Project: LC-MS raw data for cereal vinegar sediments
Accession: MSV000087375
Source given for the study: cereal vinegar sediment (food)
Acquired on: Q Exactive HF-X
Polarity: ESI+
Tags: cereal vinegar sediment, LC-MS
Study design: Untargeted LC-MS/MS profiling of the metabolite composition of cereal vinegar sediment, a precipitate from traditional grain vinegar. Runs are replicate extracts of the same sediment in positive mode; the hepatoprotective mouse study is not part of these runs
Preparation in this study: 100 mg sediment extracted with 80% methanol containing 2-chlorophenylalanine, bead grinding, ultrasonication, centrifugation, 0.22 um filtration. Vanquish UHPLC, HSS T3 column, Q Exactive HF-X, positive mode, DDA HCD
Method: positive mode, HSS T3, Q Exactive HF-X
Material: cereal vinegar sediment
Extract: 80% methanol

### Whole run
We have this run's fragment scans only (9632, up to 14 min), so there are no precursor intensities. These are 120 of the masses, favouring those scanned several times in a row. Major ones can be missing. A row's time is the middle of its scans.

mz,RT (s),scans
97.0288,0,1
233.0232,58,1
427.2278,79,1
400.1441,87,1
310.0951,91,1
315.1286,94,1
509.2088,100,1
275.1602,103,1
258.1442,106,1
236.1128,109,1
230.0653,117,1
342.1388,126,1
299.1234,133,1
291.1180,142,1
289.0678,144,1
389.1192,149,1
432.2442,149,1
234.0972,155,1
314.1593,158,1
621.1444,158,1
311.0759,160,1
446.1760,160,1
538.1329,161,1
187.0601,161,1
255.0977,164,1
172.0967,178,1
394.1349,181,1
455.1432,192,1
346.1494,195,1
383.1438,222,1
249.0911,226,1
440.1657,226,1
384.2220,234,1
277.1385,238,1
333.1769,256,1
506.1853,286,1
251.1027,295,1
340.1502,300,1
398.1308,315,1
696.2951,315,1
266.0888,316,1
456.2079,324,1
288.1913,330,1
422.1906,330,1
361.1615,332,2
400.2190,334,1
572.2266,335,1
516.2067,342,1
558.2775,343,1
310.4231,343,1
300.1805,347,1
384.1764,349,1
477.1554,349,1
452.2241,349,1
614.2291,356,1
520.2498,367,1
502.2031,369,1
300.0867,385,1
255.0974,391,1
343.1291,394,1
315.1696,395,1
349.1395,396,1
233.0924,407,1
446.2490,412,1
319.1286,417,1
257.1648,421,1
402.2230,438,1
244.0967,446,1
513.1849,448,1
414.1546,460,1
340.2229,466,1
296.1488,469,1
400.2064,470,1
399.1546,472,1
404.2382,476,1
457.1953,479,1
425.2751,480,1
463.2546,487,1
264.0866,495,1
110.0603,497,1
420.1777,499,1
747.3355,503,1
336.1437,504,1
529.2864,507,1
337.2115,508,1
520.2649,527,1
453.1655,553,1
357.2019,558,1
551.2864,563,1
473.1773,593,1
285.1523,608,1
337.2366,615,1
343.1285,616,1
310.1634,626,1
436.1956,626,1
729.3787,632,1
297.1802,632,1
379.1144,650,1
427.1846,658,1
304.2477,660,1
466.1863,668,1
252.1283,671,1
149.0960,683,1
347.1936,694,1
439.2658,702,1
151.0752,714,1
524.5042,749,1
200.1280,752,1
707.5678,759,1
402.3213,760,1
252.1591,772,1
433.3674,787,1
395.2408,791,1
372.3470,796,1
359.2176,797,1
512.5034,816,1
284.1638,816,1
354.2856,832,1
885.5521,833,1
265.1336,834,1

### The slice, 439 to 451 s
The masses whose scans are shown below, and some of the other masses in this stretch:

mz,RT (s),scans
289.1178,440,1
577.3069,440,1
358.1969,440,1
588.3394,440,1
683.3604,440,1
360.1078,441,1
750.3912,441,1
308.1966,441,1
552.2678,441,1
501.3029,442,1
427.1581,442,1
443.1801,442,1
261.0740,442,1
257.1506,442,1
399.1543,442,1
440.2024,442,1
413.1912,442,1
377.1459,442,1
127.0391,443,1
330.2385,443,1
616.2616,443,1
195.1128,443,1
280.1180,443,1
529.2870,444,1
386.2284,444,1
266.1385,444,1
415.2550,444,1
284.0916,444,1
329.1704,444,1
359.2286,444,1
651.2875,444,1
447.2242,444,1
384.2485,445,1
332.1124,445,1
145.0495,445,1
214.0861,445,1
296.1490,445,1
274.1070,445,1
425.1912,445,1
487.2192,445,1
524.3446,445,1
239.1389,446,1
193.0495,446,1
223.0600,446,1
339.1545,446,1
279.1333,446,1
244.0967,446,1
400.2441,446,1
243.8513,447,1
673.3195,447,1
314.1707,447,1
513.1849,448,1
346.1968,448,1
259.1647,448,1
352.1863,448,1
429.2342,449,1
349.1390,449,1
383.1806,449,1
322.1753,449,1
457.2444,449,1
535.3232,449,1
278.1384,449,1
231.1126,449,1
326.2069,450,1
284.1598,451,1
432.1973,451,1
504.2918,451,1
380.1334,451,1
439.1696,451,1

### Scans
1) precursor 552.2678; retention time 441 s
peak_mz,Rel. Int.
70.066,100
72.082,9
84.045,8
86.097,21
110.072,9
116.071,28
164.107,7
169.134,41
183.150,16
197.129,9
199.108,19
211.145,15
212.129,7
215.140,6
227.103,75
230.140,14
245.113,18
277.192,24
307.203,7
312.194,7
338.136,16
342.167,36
Fragments with one fitting formula: 169.134 C9H17N2O+, 164.107 C10H14NO+, 116.071 C5H10NO2+, 110.072 C5H8N3+, 86.097 C5H12N+, 84.045 C4H6NO+, 72.082 C4H10N+, 70.066 C4H8N+. Often a marker: 86.097 (leucine or isoleucine immonium), 70.066 (proline immonium); isomers are possible.

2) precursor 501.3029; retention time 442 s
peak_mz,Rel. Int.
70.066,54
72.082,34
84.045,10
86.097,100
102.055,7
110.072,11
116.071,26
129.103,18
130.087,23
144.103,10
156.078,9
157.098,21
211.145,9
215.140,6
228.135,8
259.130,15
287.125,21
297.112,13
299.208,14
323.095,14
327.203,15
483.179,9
Fragments with one fitting formula: 157.098 C7H13N2O2+, 156.078 C6H10N3O2+, 144.103 C7H14NO2+, 130.087 C6H12NO2+, 129.103 C6H13N2O+, 116.071 C5H10NO2+, 110.072 C5H8N3+, 102.055 C4H8NO2+, 86.097 C5H12N+, 84.045 C4H6NO+, 72.082 C4H10N+, 70.066 C4H8N+. Often a marker: 86.097 (leucine or isoleucine immonium), 70.066 (proline immonium); isomers are possible. Ranked ion formulas (unconfirmed): C22H41N6O7+ 0.19.

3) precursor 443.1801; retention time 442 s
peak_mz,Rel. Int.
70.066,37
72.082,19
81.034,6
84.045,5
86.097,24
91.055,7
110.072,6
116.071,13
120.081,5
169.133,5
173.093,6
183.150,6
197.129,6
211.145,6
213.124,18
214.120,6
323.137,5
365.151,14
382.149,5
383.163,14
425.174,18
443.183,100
Fragments with one fitting formula: 173.093 C7H13N2O3+, 120.081 C8H10N+, 116.071 C5H10NO2+, 110.072 C5H8N3+, 91.055 C7H7+, 86.097 C5H12N+, 84.045 C4H6NO+, 81.034 C5H5O+, 72.082 C4H10N+, 70.066 C4H8N+. Often a marker: 110.072 (histidine immonium), 91.055 (benzyl or tropylium), 86.097 (leucine or isoleucine immonium); isomers are possible.

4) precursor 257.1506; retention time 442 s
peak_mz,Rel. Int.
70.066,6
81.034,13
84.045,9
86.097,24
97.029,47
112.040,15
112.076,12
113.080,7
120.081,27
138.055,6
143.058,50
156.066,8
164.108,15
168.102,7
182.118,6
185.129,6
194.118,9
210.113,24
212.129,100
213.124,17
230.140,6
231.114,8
Fragments with one fitting formula: 164.108 C10H14NO+, 156.066 C7H10NO3+, 138.055 C7H8NO2+, 120.081 C8H10N+, 112.076 C6H10NO+, 112.040 C5H6NO2+, 97.029 C5H5O2+, 86.097 C5H12N+, 84.045 C4H6NO+, 81.034 C5H5O+, 70.066 C4H8N+. Often a marker: 120.081 (phenylalanine immonium), 86.097 (leucine or isoleucine immonium); isomers are possible.

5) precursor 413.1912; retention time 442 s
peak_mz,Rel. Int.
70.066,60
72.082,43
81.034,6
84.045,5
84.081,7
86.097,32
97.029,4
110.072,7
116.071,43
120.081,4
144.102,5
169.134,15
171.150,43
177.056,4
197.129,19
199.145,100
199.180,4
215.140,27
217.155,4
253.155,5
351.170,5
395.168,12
Fragments with one fitting formula: 171.150 C9H19N2O+, 169.134 C9H17N2O+, 116.071 C5H10NO2+, 110.072 C5H8N3+, 86.097 C5H12N+, 84.081 C5H10N+, 81.034 C5H5O+, 72.082 C4H10N+, 70.066 C4H8N+. Often a marker: 86.097 (leucine or isoleucine immonium), 70.066 (proline immonium); isomers are possible. Ranked ion formulas (unconfirmed): C19H29N2O8+ 0.37.

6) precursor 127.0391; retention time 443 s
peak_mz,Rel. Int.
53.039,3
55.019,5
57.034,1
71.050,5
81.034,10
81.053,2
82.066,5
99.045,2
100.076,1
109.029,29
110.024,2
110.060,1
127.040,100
The ion is C6H7O3+. Confidence 1.00.
Peaks:
- 53.039: C4H5+ (loss of C2H2O3)
- 55.019: C3H3O+ (loss of C3H4O2)
- 71.050: C4H7O+ (loss of C2O2)
- 81.034: C5H5O+ (loss of CH2O2)
- 99.045: C5H7O2+ (loss of CO)
- 109.029: C6H5O2+ (loss of H2O)
- 127.040: C6H7O3+ (precursor)

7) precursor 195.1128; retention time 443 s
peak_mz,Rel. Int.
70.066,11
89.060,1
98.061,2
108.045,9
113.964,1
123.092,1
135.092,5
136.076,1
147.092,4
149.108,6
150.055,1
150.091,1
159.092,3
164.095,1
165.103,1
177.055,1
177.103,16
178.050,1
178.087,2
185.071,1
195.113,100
The ion is C10H15N2O2+. Confidence 0.99.
Peaks:
- 70.066: C4H8N+
- 98.061: C5H8NO+ (loss of C5H7NO)
- 108.045: C6H6NO+ (loss of C4H9NO)
- 135.092: C8H11N2+ (loss of C2H4O2)
- 136.076: C8H10NO+ (loss of C2H5NO)
- 147.092: C9H11N2+ (loss of CH4O2)
- 149.108: C9H13N2+ (loss of CH2O2)
- 150.055: C8H8NO2+ (loss of C2H7N)
- 150.091: C9H12NO+ (loss of CH3NO)
- 159.092: C10H11N2+ (loss of 2 H2O)
- 165.103: C9H13N2O+ (loss of CH2O)
- 177.103: C10H13N2O+ (loss of H2O)
- 178.087: C10H12NO2+ (loss of NH3)
- 195.113: C10H15N2O2+ (precursor)

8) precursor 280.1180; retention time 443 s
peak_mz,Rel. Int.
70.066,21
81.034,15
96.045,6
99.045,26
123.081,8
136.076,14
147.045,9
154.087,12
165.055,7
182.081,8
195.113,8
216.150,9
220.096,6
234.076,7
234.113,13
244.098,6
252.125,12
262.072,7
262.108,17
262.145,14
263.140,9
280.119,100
Likely formula C14H17NO5 ([M+H]+, ion C14H18NO5+). Confidence 0.88.
Peaks:
- 70.066: C4H8N+
- 81.034: C5H5O+
- 96.045: C5H6NO+
- 99.045: C5H7O2+
- 123.081: C8H11O+
- 136.076: C8H10NO+
- 147.045: C9H7O2+
- 154.087: C8H12NO2+
- 165.055: C9H9O3+
- 182.081: C9H12NO3+ (loss of C5H6O2)
- 234.076: C12H12NO4+ (loss of C2H6O)
- 234.113: C13H16NO3+ (loss of CH2O2)
- 244.098: C14H14NO3+ (loss of 2 H2O)
- 252.125: C13H18NO4+ (loss of CO)
- 262.108: C14H16NO4+ (loss of H2O)
- 280.119: C14H18NO5+ (precursor)

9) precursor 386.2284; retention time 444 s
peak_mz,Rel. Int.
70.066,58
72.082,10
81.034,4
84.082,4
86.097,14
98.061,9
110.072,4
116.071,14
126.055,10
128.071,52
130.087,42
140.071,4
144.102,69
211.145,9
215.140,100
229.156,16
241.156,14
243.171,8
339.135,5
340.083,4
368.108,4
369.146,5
Likely formula C18H31N3O6 ([M+H]+, ion C18H32N3O6+). Confidence 0.92. Likely class: Carboxylic acids and derivatives.
Peaks:
- 70.066: C4H8N+
- 72.082: C4H10N+
- 84.082: C5H10N+
- 86.097: C5H12N+
- 98.061: C5H8NO+
- 116.071: C5H10NO2+
- 126.055: C6H8NO2+
- 128.071: C6H10NO2+
- 130.087: C6H12NO2+
- 140.071: C7H10NO2+
- 144.102: C7H14NO2+
- 211.145: C11H19N2O2+
- 215.140: C10H19N2O3+
- 229.156: C11H21N2O3+
- 241.156: C12H21N2O3+
- 243.171: C12H23N2O3+

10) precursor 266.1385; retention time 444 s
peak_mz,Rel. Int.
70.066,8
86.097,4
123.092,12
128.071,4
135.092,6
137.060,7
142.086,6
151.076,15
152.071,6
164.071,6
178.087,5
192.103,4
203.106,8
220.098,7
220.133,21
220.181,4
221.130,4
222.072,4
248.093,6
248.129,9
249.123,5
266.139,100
The ion is C14H20NO4+. Confidence 0.97.
Peaks:
- 70.066: C4H8N+
- 86.097: C5H12N+
- 128.071: C6H10NO2+
- 137.060: C8H9O2+
- 142.086: C7H12NO2+
- 151.076: C9H11O2+
- 152.071: C8H10NO2+
- 164.071: C9H10NO2+
- 178.087: C10H12NO2+ (loss of C4H8O2)
- 192.103: C11H14NO2+ (loss of C3H6O2)
- 220.098: C12H14NO3+ (loss of C2H6O)
- 220.133: C13H18NO2+ (loss of CH2O2)
- 248.129: C14H18NO3+ (loss of H2O)
- 266.139: C14H20NO4+ (precursor)

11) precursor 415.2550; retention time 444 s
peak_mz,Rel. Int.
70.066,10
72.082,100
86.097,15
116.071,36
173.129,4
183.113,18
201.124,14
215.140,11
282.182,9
Likely formula C19H34N4O6 ([M+H]+, ion C19H35N4O6+). Confidence 0.99. Likely class: Polypeptides.
Candidates for C19H34N4O6 [M+H]+, with the chance of each:
- CCC(C)C(N)C(=O)NC(CO)C(=O)NC(C(=O)N1CCCC1C(=O)O)C(C)C (in silico) (16%)
- something else (84%)
Peaks:
- 70.066: C4H8N+
- 72.082: C4H10N+
- 86.097: C5H12N+
- 116.071: C5H10NO2+
- 173.129: C8H17N2O2+
- 183.113: C9H15N2O2+
- 201.124: C9H17N2O3+
- 215.140: C10H19N2O3+
- 282.182: C14H24N3O3+

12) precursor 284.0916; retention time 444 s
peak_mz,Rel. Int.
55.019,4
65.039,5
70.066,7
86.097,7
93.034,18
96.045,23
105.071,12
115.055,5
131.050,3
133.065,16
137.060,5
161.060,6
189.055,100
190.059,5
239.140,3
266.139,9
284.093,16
Best ion formula, uncertain: C16H14NO4+. Confidence 0.72.
Peaks:
- 65.039: C5H5+
- 70.066: C4H8N+
- 93.034: C6H5O+
- 96.045: C5H6NO+
- 105.071: C8H9+
- 115.055: C9H7+
- 133.065: C9H9O+
- 137.060: C8H9O2+
- 161.060: C10H9O2+
- 189.055: C11H9O3+ (loss of C5H5NO)
- 284.093: C16H14NO4+ (precursor)

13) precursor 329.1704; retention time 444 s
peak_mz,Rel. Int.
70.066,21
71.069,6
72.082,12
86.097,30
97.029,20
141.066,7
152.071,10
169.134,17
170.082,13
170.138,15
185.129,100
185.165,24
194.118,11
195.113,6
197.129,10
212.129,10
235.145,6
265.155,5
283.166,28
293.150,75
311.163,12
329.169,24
The ion is C15H25N2O6+. Confidence 0.98.
Peaks:
- 70.066: C4H8N+
- 72.082: C4H10N+
- 86.097: C5H12N+
- 97.029: C5H5O2+
- 141.066: C6H9N2O2+
- 152.071: C8H10NO2+
- 169.134: C9H17N2O+
- 170.082: C8H12NO3+
- 185.129: C9H17N2O2+
- 185.165: C10H21N2O+
- 194.118: C11H16NO2+
- 195.113: C10H15N2O2+
- 197.129: C10H17N2O2+
- 212.129: C11H18NO3+
- 235.145: C13H19N2O2+ (loss of C2H6O4)
- 265.155: C14H21N2O3+ (loss of CH2O2 + H2O)
- 283.166: C14H23N2O4+ (loss of CH2O2)
- 293.150: C15H21N2O4+ (loss of 2 H2O)
- 311.163: C15H23N2O5+ (loss of H2O)
- 329.169: C15H25N2O6+ (precursor)

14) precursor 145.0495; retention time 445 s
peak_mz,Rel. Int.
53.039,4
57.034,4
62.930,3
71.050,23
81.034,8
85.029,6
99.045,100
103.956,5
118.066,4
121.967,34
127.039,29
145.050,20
The ion is C6H9O4+. Confidence 1.00.
Peaks:
- 71.050: C4H7O+ (loss of C2H2O3)
- 81.034: C5H5O+ (loss of CH2O2 + H2O)
- 85.029: C4H5O2+ (loss of C2H4O2)
- 99.045: C5H7O2+ (loss of CH2O2)
- 127.039: C6H7O3+ (loss of H2O)
- 145.050: C6H9O4+ (precursor)

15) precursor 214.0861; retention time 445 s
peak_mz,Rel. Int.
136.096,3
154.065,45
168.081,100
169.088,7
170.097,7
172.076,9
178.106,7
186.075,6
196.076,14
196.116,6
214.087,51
Likely formula C13H11NO2 ([M+H]+, ion C13H12NO2+). Confidence 0.72.
Peaks:
- 154.065: C11H8N+ (loss of C2H4O2)
- 168.081: C12H10N+ (loss of CH2O2)
- 170.097: C12H12N+ (loss of CO2)
- 172.076: C11H10NO+ (loss of C2H2O)
- 196.076: C13H10NO+ (loss of H2O)
- 214.087: C13H12NO2+ (precursor)

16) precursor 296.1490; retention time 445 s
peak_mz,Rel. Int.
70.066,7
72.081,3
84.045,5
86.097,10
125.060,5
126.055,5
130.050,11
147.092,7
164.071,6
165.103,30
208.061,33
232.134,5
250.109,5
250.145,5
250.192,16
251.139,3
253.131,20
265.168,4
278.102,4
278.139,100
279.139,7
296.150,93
The ion is C15H22NO5+. Confidence 0.97.
Peaks:
- 70.066: C4H8N+
- 84.045: C4H6NO+
- 86.097: C5H12N+
- 125.060: C7H9O2+
- 126.055: C6H8NO2+
- 130.050: C5H8NO3+
- 164.071: C9H10NO2+
- 208.061: C10H10NO4+ (loss of C5H12O)
- 232.134: C14H18NO2+ (loss of CH2O2 + H2O)
- 250.109: C13H16NO4+ (loss of C2H6O)
- 250.145: C14H20NO3+ (loss of CH2O2)
- 253.131: C13H19NO4+•
- 278.139: C15H20NO4+ (loss of H2O)
- 296.150: C15H22NO5+ (precursor)

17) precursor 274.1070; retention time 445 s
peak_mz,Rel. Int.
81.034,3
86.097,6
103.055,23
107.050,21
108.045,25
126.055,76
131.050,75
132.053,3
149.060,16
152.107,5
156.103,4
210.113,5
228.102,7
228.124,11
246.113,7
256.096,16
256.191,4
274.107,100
The ion is C15H16NO4+. Confidence 1.00.
Peaks:
- 81.034: C5H5O+
- 103.055: C8H7+
- 107.050: C7H7O+
- 108.045: C6H6NO+
- 126.055: C6H8NO2+
- 131.050: C9H7O+
- 149.060: C9H9O2+
- 246.113: C14H16NO3+ (loss of CO)
- 274.107: C15H16NO4+ (precursor)

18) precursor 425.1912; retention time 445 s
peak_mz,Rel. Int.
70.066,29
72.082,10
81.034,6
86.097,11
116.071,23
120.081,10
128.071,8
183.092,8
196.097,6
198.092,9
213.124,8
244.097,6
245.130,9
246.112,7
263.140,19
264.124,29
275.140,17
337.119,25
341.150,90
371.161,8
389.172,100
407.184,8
Likely formula C20H28N2O8 ([M+H]+, ion C20H29N2O8+). Confidence 0.93. Likely class: Carboxylic acids and derivatives.
Candidates for C20H28N2O8 [M+H]+, with the chance of each:
- O=C(CNC(Cc1ccccc1)C(=O)N1CCCC1C(=O)O)C(O)C(O)C(O)CO (in silico) (10%)
- O=C(O)C1CCCN1C(=O)C(Cc1ccccc1)NCC1(O)OC(CO)C(O)C1O (in silico) (3%)
- something else (87%)
Peaks:
- 70.066: C4H8N+
- 72.082: C4H10N+
- 81.034: C5H5O+
- 86.097: C5H12N+
- 116.071: C5H10NO2+
- 120.081: C8H10N+
- 128.071: C6H10NO2+
- 183.092: C12H11N2+
- 196.097: C10H14NO3+
- 198.092: C13H12NO+
- 213.124: C10H17N2O3+
- 245.130: C14H17N2O2+
- 263.140: C14H19N2O3+
- 264.124: C14H18NO4+
- 275.140: C15H19N2O3+
- 337.119: C19H17N2O4+
- 341.150: C19H21N2O4+
- 371.161: C20H23N2O5+ (loss of 3 H2O)
- 389.172: C20H25N2O6+ (loss of 2 H2O)
- 407.184: C20H27N2O7+ (loss of H2O)

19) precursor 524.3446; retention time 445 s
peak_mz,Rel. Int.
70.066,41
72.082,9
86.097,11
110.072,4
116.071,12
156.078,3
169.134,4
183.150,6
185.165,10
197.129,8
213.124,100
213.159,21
The ion is C26H46N5O6+. Confidence 0.99. Likely class: Polypeptides.
Peaks:
- 70.066: C4H8N+
- 72.082: C4H10N+
- 86.097: C5H12N+
- 110.072: C5H8N3+
- 116.071: C5H10NO2+
- 183.150: C10H19N2O+
- 185.165: C10H21N2O+
- 197.129: C10H17N2O2+
- 213.124: C10H17N2O3+

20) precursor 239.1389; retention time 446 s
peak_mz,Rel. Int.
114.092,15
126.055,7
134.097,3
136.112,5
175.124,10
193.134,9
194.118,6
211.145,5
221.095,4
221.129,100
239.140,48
The ion is C12H19N2O3+. Confidence 0.99.
Peaks:
- 114.092: C6H12NO+
- 126.055: C6H8NO2+
- 136.112: C9H14N+
- 175.124: C11H15N2+ (loss of CH2O2 + H2O)
- 193.134: C11H17N2O+ (loss of CH2O2)
- 194.118: C11H16NO2+ (loss of CH3NO)
- 211.145: C11H19N2O2+ (loss of CO)
- 221.129: C12H17N2O2+ (loss of H2O)
- 239.140: C12H19N2O3+ (precursor)

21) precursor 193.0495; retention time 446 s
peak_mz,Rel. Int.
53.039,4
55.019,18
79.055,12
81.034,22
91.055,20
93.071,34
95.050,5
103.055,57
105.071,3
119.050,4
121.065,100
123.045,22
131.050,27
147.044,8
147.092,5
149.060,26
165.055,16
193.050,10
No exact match. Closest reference: Genipin, COC(=O)C1=COC(O)C2C(CO)=CCC12 ([M+H-H2O]+ 209.0808), shifted by -16.0313 (-CH4). That gives C10H9O4+. The link is tentative.
Peaks:
- 53.039: C4H5+
- 55.019: C3H3O+
- 79.055: C6H7+
- 81.034: C5H5O+
- 91.055: C7H7+
- 93.071: C7H9+ (loss of C3O4)
- 95.050: C6H7O+ (loss of C4H2O3)
- 103.055: C8H7+ (loss of C2H2O4)
- 105.071: C8H9+ (loss of C2O4)
- 119.050: C8H7O+ (loss of C2H2O3)
- 121.065: C8H9O+ (loss of C2O3)
- 131.050: C9H7O+ (loss of CH2O3)
- 147.044: C9H7O2+ (loss of CH2O2)
- 149.060: C9H9O2+ (loss of CO2)
- 165.055: C9H9O3+ (loss of CO)
- 193.050: C10H9O4+ (precursor)

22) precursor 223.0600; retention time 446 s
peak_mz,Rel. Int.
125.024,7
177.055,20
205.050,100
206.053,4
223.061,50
Likely formula C11H10O5 ([M+H]+, ion C11H11O5+). Confidence 0.98.
Peaks:
- 125.024: C6H5O3+ (loss of C5H6O2)
- 177.055: C10H9O3+ (loss of CH2O2)
- 205.050: C11H9O4+ (loss of H2O)
- 223.061: C11H11O5+ (precursor)

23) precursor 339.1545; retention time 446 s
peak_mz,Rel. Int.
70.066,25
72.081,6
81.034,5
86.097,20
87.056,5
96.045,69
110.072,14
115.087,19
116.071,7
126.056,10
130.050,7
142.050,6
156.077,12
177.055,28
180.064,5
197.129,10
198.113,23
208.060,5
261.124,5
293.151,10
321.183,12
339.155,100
Best ion formula, uncertain: C16H23N2O6+. Confidence 0.80.
Peaks:
- 70.066: C4H8N+
- 72.081: C4H10N+
- 81.034: C5H5O+
- 86.097: C5H12N+
- 87.056: C3H7N2O+
- 96.045: C5H6NO+
- 115.087: C5H11N2O+
- 116.071: C5H10NO2+
- 126.056: C6H8NO2+
- 130.050: C5H8NO3+
- 142.050: C6H8NO3+
- 177.055: C10H9O3+
- 197.129: C10H17N2O2+
- 198.113: C10H16NO3+
- 261.124: C14H17N2O3+ (loss of C2H6O3)
- 293.151: C15H21N2O4+ (loss of CH2O2)
- 339.155: C16H23N2O6+ (precursor)

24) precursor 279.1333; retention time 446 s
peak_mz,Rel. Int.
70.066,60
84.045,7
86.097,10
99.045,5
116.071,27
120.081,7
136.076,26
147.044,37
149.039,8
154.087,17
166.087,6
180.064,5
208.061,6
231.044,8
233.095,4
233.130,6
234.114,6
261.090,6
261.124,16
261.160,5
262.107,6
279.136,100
Best ion formula, uncertain: C14H19N2O4+. May be an in-source fragment. Confidence 0.59.
Peaks:
- 70.066: C4H8N+
- 84.045: C4H6NO+
- 86.097: C5H12N+
- 99.045: C5H7O2+
- 116.071: C5H10NO2+
- 120.081: C8H10N+
- 136.076: C8H10NO+
- 147.044: C9H7O2+
- 154.087: C8H12NO2+
- 166.087: C9H12NO2+
- 208.061: C10H10NO4+ (loss of C4H9N)
- 233.130: C13H17N2O2+ (loss of CH2O2)
- 234.114: C13H16NO3+ (loss of CH3NO)
- 261.124: C14H17N2O3+ (loss of H2O)
- 279.136: C14H19N2O4+ (precursor)

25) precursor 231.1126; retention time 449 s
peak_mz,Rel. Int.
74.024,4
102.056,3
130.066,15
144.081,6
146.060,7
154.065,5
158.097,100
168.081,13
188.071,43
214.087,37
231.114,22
[M+H]+ of Tetrahydroharman-3-carboxylic acid (C13H14N2O2); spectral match. CC1NC(C(=O)O)Cc2c1[nH]c1ccccc21. Belongs to Alkaloids and derivatives > Harmala alkaloids.
Peaks:
- 74.024: C2H4NO2+
- 102.056: C4H8NO2+
- 130.066: C9H8N+ indolylmethyl (quinolinium)
- 144.081: C10H10N+ (loss of C3H5NO2)
- 146.060: C9H8NO+ (loss of C4H7NO)
- 154.065: C11H8N+ (loss of C2H7NO2)
- 158.097: C11H12N+ (loss of C2H3NO2)
- 168.081: C12H10N+ (loss of CH5NO2)
- 188.071: C11H10NO2+ (loss of C2H5N)
- 214.087: C13H12NO2+ (loss of NH3)
- 231.114: C13H15N2O2+ (precursor)

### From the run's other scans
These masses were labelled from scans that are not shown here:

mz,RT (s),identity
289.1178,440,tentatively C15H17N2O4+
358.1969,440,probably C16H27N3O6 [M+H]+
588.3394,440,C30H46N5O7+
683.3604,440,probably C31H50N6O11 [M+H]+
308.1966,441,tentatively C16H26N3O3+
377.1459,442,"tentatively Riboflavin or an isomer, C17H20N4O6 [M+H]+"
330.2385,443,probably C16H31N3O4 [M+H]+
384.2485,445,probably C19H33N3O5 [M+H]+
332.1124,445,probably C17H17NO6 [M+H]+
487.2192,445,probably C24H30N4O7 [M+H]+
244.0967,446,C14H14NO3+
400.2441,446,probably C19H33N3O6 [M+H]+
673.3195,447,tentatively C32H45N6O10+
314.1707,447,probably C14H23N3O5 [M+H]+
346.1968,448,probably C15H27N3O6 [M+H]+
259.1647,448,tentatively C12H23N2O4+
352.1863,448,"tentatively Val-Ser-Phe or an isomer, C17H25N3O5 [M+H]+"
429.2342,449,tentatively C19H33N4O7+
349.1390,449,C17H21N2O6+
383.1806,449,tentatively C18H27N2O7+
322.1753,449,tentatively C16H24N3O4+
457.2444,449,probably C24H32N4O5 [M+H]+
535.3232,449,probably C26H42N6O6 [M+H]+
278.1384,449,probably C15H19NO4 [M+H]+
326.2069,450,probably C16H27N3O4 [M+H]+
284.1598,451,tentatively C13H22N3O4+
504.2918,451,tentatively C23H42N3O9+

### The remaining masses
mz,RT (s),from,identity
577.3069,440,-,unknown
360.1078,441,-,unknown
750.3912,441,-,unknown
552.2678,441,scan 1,unknown
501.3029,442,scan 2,unknown
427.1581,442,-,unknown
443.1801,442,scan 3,unknown
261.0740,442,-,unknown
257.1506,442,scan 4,unknown
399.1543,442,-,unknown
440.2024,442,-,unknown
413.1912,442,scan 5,unknown
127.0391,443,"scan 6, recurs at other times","C6H7O3+ (perhaps background, or a peak's tail)"
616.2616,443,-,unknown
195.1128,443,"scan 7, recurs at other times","C10H15N2O2+ (perhaps background, or a peak's tail)"
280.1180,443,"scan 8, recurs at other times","probably C14H17NO5 [M+H]+ (perhaps background, or a peak's tail)"
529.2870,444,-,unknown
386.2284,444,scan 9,probably C18H31N3O6 [M+H]+
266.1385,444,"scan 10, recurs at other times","C14H20NO4+ (perhaps background, or a peak's tail)"
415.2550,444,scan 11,probably C19H34N4O6 [M+H]+
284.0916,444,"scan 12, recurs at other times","tentatively C16H14NO4+ (perhaps background, or a peak's tail)"
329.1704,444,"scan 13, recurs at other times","C15H25N2O6+ (perhaps background, or a peak's tail)"
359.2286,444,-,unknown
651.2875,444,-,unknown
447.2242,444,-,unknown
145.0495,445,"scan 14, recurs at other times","C6H9O4+ (perhaps background, or a peak's tail)"
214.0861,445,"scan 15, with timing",probably [M+H-NH3]+ of the molecule that gives 231.1126 (putatively Tetrahydroharman-3-carboxylic acid)
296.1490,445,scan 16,C15H22NO5+
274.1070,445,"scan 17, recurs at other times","C15H16NO4+ (perhaps background, or a peak's tail)"
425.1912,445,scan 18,probably C20H28N2O8 [M+H]+
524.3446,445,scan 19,C26H46N5O6+
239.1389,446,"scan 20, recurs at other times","C12H19N2O3+ (perhaps background, or a peak's tail)"
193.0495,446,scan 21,C10H9O4+
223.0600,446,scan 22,probably C11H10O5 [M+H]+
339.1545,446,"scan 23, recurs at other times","tentatively C16H23N2O6+ (perhaps background, or a peak's tail)"
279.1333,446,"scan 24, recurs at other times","tentatively C14H19N2O4+ (perhaps background, or a peak's tail)"
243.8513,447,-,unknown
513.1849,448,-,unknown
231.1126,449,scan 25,"putatively Tetrahydroharman-3-carboxylic acid, C13H14N2O2 [M+H]+"
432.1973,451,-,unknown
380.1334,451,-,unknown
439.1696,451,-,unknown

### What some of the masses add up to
- At 449 s, 2 masses probably come from one molecule, putatively Tetrahydroharman-3-carboxylic acid (C13H14N2O2): 231.1126 [M+H]+ and 214.0861 [M+H-NH3]+.